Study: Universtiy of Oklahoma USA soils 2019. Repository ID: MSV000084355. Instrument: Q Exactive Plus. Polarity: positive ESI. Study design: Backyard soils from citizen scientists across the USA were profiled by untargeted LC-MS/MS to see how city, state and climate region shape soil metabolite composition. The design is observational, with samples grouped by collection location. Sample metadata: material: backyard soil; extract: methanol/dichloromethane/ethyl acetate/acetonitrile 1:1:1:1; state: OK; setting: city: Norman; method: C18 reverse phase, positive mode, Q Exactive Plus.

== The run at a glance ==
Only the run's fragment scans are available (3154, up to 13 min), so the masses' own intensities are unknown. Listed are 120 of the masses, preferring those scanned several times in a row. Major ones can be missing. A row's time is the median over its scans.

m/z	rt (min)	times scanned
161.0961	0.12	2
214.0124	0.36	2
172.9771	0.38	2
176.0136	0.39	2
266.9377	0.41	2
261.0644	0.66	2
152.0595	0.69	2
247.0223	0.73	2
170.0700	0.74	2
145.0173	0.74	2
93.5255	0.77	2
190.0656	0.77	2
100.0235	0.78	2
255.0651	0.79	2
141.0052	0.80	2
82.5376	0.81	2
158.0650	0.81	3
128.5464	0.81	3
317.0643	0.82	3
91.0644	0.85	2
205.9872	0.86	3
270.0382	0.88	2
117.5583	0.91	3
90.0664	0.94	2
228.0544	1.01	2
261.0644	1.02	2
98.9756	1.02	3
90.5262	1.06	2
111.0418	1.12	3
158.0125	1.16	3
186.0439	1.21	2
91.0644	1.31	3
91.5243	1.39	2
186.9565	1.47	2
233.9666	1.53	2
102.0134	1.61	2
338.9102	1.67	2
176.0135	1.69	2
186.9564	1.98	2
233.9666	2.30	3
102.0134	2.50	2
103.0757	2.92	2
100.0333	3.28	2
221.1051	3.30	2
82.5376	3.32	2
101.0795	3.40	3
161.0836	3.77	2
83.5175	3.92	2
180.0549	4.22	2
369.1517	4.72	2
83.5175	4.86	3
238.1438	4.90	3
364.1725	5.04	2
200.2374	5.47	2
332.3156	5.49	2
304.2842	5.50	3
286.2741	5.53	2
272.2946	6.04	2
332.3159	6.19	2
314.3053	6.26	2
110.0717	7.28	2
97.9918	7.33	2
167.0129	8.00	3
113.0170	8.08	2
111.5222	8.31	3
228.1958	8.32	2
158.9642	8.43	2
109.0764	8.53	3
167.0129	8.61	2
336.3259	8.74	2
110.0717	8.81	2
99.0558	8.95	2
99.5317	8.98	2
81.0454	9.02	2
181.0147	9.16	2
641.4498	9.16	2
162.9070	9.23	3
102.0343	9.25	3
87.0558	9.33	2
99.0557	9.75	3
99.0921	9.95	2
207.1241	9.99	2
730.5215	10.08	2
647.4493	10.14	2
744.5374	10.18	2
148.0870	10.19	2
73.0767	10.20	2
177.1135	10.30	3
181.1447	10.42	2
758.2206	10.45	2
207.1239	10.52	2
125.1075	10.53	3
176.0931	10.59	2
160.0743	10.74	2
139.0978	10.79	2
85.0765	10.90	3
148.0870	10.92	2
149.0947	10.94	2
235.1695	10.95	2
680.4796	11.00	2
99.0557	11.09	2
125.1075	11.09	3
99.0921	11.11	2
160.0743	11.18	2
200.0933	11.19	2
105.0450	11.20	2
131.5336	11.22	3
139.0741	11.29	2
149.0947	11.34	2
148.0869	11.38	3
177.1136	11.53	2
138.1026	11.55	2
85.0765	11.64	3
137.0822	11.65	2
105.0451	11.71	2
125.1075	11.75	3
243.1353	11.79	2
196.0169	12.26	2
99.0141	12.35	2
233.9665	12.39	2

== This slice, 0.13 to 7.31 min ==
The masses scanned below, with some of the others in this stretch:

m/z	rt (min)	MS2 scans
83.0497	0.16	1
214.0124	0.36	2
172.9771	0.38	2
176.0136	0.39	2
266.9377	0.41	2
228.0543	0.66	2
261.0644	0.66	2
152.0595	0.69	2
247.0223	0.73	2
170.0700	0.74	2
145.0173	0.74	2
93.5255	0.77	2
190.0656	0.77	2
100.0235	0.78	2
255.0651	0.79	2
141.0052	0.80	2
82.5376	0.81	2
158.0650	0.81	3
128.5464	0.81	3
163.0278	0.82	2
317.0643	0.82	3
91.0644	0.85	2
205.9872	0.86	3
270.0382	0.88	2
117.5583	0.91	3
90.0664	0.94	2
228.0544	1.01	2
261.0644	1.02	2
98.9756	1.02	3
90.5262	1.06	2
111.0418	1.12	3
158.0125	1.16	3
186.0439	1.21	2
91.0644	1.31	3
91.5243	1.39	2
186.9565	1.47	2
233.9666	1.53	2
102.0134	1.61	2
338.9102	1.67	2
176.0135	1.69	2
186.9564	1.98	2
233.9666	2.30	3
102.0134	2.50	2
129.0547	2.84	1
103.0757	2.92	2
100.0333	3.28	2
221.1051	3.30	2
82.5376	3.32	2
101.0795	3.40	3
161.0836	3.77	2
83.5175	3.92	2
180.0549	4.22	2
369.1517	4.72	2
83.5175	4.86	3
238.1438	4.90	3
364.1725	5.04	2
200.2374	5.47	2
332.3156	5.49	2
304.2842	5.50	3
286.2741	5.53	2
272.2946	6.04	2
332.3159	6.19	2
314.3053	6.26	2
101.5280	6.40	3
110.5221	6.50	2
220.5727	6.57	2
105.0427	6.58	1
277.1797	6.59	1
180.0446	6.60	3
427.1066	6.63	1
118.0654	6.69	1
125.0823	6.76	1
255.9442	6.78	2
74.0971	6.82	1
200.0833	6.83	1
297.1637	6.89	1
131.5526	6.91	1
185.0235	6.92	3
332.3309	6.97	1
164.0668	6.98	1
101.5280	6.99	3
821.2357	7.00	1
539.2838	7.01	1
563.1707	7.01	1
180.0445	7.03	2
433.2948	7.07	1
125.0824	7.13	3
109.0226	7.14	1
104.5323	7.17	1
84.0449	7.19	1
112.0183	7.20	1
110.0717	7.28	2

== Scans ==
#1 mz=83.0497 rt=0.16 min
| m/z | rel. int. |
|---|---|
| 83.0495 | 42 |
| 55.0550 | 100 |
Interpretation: The ion is C5H7O+.
Peak assignments:
m/z 83.0495 C5H7O+ (precursor)
m/z 55.0550 C4H7+

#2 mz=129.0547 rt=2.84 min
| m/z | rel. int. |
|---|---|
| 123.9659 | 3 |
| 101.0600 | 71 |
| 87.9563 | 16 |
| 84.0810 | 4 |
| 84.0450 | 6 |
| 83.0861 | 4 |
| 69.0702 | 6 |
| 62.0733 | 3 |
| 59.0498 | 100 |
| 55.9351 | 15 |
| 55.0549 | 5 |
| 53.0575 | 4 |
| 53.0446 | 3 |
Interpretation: The ion is C6H9O3+.
Candidates, with the chance of each:
adipic acid, O=C(O)CCCCC(=O)O as [M+H-H2O]+: 0.16
2-Methylglutaric acid, CC(CCC(=O)O)C(=O)O as [M+H-H2O]+: 0.09
3,3-dimethyloxolane-2,5-dione, CC1(C)CC(=O)OC1=O as [M+H]+: 0.04
Monomethyl glutaric acid, COC(=O)CCCC(=O)O as [M+H-H2O]+: 0.03
none of these: 0.68
Peak assignments:
m/z 101.0600 C5H9O2+
m/z 59.0498 C3H7O+
m/z 55.0549 C4H7+

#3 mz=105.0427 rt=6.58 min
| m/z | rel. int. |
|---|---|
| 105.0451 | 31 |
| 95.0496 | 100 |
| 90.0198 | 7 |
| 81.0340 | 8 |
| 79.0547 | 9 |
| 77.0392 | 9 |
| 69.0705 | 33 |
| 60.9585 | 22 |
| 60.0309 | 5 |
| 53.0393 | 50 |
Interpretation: Low-mass fragments fit 53.0393 C4H5+.

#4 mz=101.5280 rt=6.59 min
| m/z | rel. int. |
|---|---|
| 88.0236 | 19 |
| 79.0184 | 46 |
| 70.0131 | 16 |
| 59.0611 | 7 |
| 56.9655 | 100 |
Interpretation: Unknown.

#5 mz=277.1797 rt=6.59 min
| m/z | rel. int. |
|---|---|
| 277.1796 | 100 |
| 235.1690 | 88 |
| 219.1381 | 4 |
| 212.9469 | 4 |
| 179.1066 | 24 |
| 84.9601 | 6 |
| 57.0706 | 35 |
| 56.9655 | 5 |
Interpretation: [M+H]+ of C17H24O3; a weak lead is (2,6-ditert-butyl-4-formylphenyl) acetate, CC(=O)Oc1c(C(C)(C)C)cc(C=O)cc1C(C)(C)C or something close to it.
Candidates for C17H24O3 [M+H]+, with the chance of each:
(2,6-ditert-butyl-4-formylphenyl) acetate, CC(=O)Oc1c(C(C)(C)C)cc(C=O)cc1C(C)(C)C: 0.38
(2,4-ditert-butyl-6-formylphenyl) acetate, CC(=O)Oc1c(C=O)cc(C(C)(C)C)cc1C(C)(C)C: 0.05
(3,6-ditert-butyl-2-formylphenyl) acetate, CC(=O)Oc1c(C(C)(C)C)ccc(C(C)(C)C)c1C=O: 0.03
CC(=O)OC=C1C=C(C(C)(C)C)C(=O)C(C(C)(C)C)=C1: 0.03
none of these: 0.51
Peak assignments:
m/z 277.1796 C17H25O3+ (precursor)
m/z 235.1690 C15H23O2+
m/z 219.1381 C14H19O2+
m/z 179.1066 C11H15O2+
m/z 57.0706 C4H9+

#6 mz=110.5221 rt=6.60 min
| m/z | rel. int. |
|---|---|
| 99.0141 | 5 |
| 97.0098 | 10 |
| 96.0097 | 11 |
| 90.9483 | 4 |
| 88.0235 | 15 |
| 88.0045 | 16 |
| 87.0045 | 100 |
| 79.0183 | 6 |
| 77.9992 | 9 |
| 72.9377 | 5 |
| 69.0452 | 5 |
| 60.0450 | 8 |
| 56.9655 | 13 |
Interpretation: Unknown.

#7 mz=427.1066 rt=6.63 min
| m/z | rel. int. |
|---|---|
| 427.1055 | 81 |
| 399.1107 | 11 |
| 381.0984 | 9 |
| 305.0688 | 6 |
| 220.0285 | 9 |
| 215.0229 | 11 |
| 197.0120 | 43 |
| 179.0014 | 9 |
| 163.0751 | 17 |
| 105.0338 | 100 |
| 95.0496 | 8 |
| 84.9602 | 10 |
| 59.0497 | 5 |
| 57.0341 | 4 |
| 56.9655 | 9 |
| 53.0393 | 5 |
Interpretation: Neutral losses: CO to 399.1107. Low-mass fragments fit 59.0497 C3H7O+. Ranked ion formulas (unconfirmed): C22H20ClN2O5+ 0.08.

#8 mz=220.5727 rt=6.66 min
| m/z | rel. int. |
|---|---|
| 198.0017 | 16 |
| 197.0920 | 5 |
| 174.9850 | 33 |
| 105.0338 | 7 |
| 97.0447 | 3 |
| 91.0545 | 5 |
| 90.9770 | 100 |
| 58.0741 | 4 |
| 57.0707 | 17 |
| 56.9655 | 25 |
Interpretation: Likely inorganic or metal-containing ion.

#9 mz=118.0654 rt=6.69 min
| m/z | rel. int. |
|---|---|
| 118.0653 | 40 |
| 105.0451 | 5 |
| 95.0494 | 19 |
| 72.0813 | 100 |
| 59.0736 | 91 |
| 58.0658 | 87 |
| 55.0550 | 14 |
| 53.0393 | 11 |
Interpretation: The ion is C8H8N+.

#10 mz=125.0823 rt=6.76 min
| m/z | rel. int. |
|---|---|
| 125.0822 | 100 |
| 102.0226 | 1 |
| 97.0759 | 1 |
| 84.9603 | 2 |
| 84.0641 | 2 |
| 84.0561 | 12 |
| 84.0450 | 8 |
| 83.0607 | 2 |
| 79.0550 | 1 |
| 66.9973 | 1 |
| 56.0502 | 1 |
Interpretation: Low-mass fragments fit 97.0759 C5H9N2+, 84.0450 C4H6NO+, 83.0607 C4H7N2+, 79.0550 C6H7+, 56.0502 C3H6N+. Possible markers: 84.0450 (glutamate or glutamine fragment).

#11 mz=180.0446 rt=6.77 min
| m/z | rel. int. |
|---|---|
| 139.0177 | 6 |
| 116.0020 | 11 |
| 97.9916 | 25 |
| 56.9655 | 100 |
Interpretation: Probably not a sample metabolite as such: calcium adduct ion, CaC6H10N3O+.

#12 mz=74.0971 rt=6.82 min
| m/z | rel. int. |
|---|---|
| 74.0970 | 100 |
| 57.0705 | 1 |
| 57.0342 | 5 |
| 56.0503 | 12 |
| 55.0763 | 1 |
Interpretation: Tentative composition C4H12N+.

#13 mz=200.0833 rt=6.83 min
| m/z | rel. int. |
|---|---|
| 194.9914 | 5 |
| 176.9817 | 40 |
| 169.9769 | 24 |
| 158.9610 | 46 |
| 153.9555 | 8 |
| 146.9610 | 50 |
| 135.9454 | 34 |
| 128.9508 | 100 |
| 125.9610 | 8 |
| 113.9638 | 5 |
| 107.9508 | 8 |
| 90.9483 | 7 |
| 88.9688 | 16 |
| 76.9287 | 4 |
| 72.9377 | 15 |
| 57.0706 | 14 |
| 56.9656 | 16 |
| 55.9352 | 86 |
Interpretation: Likely inorganic or metal-containing ion.

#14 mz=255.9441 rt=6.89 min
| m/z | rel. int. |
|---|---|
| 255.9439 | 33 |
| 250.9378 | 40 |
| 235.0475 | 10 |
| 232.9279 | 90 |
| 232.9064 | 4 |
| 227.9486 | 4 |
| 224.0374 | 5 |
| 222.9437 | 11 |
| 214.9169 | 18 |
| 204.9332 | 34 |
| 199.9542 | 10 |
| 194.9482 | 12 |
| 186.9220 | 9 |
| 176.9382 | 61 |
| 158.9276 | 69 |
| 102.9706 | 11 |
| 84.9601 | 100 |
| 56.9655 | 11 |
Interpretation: Likely inorganic or metal-containing ion.

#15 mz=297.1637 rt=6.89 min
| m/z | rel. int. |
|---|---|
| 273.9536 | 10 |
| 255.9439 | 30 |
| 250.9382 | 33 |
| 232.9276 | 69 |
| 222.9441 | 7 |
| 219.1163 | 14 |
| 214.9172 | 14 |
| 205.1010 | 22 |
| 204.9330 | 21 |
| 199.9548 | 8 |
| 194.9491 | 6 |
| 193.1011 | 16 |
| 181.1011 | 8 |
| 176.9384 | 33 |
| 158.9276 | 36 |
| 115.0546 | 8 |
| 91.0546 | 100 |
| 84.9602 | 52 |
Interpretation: The ion is C23H21+. This scan alone may not settle the call. Much of the strong signal is not assigned to this ion.

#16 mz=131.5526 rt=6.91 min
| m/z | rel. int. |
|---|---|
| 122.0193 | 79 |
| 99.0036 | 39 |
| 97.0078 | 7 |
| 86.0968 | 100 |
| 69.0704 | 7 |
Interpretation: Not annotated.

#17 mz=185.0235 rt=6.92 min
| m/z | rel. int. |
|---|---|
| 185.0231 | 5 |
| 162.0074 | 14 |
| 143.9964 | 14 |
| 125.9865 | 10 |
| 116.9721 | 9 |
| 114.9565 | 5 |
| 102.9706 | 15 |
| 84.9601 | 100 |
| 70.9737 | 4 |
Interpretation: Probably not a sample metabolite as such: calcium adduct ion, CaC5H9N2O3+.

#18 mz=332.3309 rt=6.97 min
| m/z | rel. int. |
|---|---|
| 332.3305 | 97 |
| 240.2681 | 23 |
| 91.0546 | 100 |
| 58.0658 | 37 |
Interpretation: Likely Benzyl-dimethyl-tetradecylammonium, CCCCCCCCCCCCCC[N+](C)(C)Cc1ccccc1 or a close isomer (C23H42N, [M]+). Likely class: Benzene and substituted derivatives.
Peak assignments:
m/z 332.3305 C23H42N+ (precursor)
m/z 240.2681 C16H34N+
m/z 91.0546 C7H7+
m/z 58.0658 C3H8N+

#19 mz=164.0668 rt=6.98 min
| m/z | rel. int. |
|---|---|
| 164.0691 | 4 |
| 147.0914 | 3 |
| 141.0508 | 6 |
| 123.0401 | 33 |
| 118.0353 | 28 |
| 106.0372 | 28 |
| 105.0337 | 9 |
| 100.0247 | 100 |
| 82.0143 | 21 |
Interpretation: Probably not a sample metabolite as such: magnesium adduct ion, MgC6H10N3O+.

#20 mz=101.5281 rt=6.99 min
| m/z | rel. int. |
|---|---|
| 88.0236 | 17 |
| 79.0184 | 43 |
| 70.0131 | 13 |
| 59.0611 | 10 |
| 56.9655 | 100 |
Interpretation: No annotation.

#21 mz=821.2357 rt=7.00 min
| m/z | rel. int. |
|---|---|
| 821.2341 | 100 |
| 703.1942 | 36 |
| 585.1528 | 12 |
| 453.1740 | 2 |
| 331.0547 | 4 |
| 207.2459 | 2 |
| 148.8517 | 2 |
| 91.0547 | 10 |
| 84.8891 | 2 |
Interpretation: [M+Na]+ of C50H38O10; a weak lead is O=C(Cc1ccccc1)Oc1c(OC(=O)Cc2ccccc2)c(-c2ccc(O)cc2)c(OC(=O)Cc2ccccc2)c(OC(=O)Cc2ccccc2)c1-c1ccc(O)cc1 or something close to it.
Candidates for C50H38O10 [M+Na]+, with the chance of each:
O=C(Cc1ccccc1)Oc1c(OC(=O)Cc2ccccc2)c(-c2ccc(O)cc2)c(OC(=O)Cc2ccccc2)c(OC(=O)Cc2ccccc2)c1-c1ccc(O)cc1: 0.39
O=C(Cc1ccccc1)Oc1ccc(-c2c(O)c(OC(=O)Cc3ccccc3)c(-c3ccc(O)cc3)c(OC(=O)Cc3ccccc3)c2OC(=O)Cc2ccccc2)cc1 (in silico): 0.03
none of these: 0.58
Peak assignments:
m/z 821.2341 C50H38NaO10+ (precursor)
m/z 91.0547 C7H7+

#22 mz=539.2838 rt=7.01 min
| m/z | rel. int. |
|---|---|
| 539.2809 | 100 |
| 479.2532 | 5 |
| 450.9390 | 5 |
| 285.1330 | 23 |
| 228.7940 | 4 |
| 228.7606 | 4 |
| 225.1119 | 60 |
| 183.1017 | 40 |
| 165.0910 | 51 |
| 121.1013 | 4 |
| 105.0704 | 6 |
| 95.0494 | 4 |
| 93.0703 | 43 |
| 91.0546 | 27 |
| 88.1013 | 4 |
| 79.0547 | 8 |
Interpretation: Ion C26H44NaO10+, likely [M+Na]+ of C26H44O10; structure open.
Peak assignments:
m/z 539.2809 C26H44NaO10+ (precursor)
m/z 183.1017 C10H15O3+
m/z 165.0910 C10H13O2+
m/z 121.1013 C9H13+
m/z 105.0704 C8H9+
m/z 95.0494 C6H7O+
m/z 93.0703 C7H9+
m/z 91.0546 C7H7+
m/z 79.0547 C6H7+

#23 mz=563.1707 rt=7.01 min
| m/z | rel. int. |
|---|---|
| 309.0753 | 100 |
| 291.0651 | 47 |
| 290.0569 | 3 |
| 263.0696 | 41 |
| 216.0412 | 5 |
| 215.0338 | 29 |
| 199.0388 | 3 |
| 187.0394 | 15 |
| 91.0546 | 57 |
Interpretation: Ion C34H27O8+, likely [M+H]+ of C34H26O8; structure open. Likely class: Benzene and substituted derivatives.
Peak assignments:
m/z 309.0753 C18H13O5+
m/z 291.0651 C18H11O4+
m/z 263.0696 C17H11O3+
m/z 215.0338 C12H7O4+
m/z 187.0394 C11H7O3+
m/z 91.0546 C7H7+

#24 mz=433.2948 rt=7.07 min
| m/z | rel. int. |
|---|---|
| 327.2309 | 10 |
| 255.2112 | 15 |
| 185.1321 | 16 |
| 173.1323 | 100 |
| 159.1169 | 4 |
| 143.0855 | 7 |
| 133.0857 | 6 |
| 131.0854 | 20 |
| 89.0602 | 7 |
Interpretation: Tentatively CC(C)c1ccc2c(c1)CCC1C(C)(C(=O)OCCOCCOCCO)CCCC21C (C26H40O5, [M+H]+). Likely class: Prenol lipids.
Candidates for C26H40O5 [M+H]+, with the chance of each:
CC(C)c1ccc2c(c1)CCC1C(C)(C(=O)OCCOCCOCCO)CCCC21C: 0.69
none of these: 0.31
Peak assignments:
m/z 327.2309 C22H31O2+
m/z 255.2112 C19H27+
m/z 185.1321 C14H17+
m/z 173.1323 C13H17+
m/z 143.0855 C11H11+
m/z 131.0854 C10H11+

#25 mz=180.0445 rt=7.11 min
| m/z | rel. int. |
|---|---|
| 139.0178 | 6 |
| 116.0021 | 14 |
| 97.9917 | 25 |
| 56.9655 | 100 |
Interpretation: Probably not a sample metabolite as such: calcium adduct ion, CaC6H10N3O+.

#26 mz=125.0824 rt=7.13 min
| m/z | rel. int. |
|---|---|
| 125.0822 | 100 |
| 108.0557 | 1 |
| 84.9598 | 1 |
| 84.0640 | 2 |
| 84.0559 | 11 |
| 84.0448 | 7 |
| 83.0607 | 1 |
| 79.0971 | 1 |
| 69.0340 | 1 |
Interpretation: Low-mass fragments fit 84.0448 C4H6NO+, 83.0607 C4H7N2+. Possible markers: 84.0448 (glutamate or glutamine fragment).

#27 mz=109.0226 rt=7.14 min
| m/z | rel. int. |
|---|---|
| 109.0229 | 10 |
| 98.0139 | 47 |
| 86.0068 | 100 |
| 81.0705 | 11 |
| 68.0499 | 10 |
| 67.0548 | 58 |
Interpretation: Not annotated.

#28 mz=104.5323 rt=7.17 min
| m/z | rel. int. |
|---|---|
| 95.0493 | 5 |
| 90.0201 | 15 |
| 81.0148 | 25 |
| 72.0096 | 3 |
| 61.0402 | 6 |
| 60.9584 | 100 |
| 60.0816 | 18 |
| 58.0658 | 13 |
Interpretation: Not annotated.

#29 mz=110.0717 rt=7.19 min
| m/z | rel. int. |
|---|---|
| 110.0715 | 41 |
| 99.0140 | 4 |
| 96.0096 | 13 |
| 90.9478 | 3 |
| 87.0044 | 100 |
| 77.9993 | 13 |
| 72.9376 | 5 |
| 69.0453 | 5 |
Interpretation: Tentative composition C5H8N3+. This scan alone may not settle the call. Much of the strong signal is not assigned to this ion.

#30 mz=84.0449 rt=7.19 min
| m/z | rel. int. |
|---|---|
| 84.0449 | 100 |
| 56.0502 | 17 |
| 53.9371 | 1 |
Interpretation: The ion is C4H6NO+. This scan alone may not settle the call.
Peak assignments:
m/z 84.0449 C4H6NO+ (precursor)
m/z 56.0502 C3H6N+

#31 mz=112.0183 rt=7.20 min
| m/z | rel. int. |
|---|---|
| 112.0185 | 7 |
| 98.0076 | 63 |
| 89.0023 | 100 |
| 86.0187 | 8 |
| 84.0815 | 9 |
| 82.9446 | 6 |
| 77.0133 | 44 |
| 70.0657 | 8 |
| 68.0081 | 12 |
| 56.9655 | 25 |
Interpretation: Not annotated.

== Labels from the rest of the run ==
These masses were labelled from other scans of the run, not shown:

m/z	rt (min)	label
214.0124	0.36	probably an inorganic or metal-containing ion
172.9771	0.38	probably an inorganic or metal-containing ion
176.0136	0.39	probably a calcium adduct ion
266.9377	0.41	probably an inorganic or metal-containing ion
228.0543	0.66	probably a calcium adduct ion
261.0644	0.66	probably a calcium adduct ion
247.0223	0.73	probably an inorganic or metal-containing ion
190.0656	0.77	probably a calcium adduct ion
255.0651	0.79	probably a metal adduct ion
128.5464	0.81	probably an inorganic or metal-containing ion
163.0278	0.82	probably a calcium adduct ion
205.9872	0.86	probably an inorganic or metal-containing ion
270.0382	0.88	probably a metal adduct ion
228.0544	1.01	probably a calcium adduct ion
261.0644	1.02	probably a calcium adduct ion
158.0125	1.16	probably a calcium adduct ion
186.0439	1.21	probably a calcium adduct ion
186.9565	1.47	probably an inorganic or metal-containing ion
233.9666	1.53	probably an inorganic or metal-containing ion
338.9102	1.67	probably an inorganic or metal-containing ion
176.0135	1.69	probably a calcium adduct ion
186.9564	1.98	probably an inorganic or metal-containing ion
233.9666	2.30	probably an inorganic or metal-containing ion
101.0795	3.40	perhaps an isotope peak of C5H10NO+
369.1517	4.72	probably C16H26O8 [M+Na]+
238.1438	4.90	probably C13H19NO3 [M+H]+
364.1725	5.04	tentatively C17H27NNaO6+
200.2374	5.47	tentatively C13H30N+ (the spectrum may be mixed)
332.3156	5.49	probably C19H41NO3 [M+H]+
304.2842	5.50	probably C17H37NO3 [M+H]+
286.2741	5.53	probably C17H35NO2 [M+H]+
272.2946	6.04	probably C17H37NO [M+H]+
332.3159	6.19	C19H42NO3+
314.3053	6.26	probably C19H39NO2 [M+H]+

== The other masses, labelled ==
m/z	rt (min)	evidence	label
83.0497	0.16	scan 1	C5H7O+
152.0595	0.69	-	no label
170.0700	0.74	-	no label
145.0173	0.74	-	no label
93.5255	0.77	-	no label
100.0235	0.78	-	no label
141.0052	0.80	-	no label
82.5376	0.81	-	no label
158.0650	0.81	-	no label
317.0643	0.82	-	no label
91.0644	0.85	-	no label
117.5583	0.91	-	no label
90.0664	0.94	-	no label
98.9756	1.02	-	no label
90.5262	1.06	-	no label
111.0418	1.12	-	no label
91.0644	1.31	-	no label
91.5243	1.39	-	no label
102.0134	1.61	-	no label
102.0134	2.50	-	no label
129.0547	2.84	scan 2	C6H9O3+
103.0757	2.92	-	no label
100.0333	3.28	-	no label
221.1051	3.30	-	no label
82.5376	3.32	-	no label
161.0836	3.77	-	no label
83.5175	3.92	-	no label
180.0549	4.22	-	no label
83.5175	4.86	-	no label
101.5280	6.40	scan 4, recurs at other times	no label (perhaps background, or a peak's tail)
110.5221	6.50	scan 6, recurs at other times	no label (perhaps background, or a peak's tail)
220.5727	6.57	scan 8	probably an inorganic or metal-containing ion
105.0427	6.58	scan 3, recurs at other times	no label (perhaps background, or a peak's tail)
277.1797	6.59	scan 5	tentatively (2,6-ditert-butyl-4-formylphenyl) acetate or an isomer, C17H24O3 [M+H]+, usually a lab contaminant
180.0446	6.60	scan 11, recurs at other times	probably a calcium adduct ion (perhaps background, or a peak's tail)
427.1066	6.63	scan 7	no label
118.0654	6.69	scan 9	probably C8H8N+
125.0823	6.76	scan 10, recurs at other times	no label (perhaps background, or a peak's tail)
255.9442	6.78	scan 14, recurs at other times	probably an inorganic or metal-containing ion (perhaps background, or a peak's tail)
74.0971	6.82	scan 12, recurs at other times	tentatively C4H12N+ (perhaps background, or a peak's tail)
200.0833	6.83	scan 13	probably an inorganic or metal-containing ion
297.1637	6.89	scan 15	probably C23H21+ (the spectrum may be mixed)
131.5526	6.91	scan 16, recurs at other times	no label (perhaps background, or a peak's tail)
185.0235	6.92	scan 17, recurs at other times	probably a calcium adduct ion (perhaps background, or a peak's tail)
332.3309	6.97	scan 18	likely Benzyl-dimethyl-tetradecylammonium or an isomer, C23H42N [M]+, usually a lab contaminant
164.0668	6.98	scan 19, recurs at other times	probably a magnesium adduct ion (perhaps background, or a peak's tail)
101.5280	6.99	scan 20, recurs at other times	no label (perhaps background, or a peak's tail)
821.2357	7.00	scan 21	tentatively O=C(Cc1ccccc1)Oc1c(OC(=O)Cc2ccccc2)c(-c2ccc(O)cc2)c(OC(=O)Cc2ccccc2)c(OC(=O)Cc2ccccc2)c1-c1ccc(O)cc1 or an isomer, C50H38O10 [M+Na]+
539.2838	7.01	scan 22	probably C26H44O10 [M+Na]+
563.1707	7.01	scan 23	probably C34H26O8 [M+H]+
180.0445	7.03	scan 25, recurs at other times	probably a calcium adduct ion (perhaps background, or a peak's tail)
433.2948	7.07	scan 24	tentatively CC(C)c1ccc2c(c1)CCC1C(C)(C(=O)OCCOCCOCCO)CCCC21C, C26H40O5 [M+H]+, usually a lab contaminant
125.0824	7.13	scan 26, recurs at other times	no label (perhaps background, or a peak's tail)
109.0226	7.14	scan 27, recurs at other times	no label (perhaps background, or a peak's tail)
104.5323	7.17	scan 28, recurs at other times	no label (perhaps background, or a peak's tail)
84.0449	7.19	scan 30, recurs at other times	probably C4H6NO+ (perhaps background, or a peak's tail)
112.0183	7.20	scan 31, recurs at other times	no label (perhaps background, or a peak's tail)
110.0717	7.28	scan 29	tentatively C5H8N3+ (the spectrum may be mixed)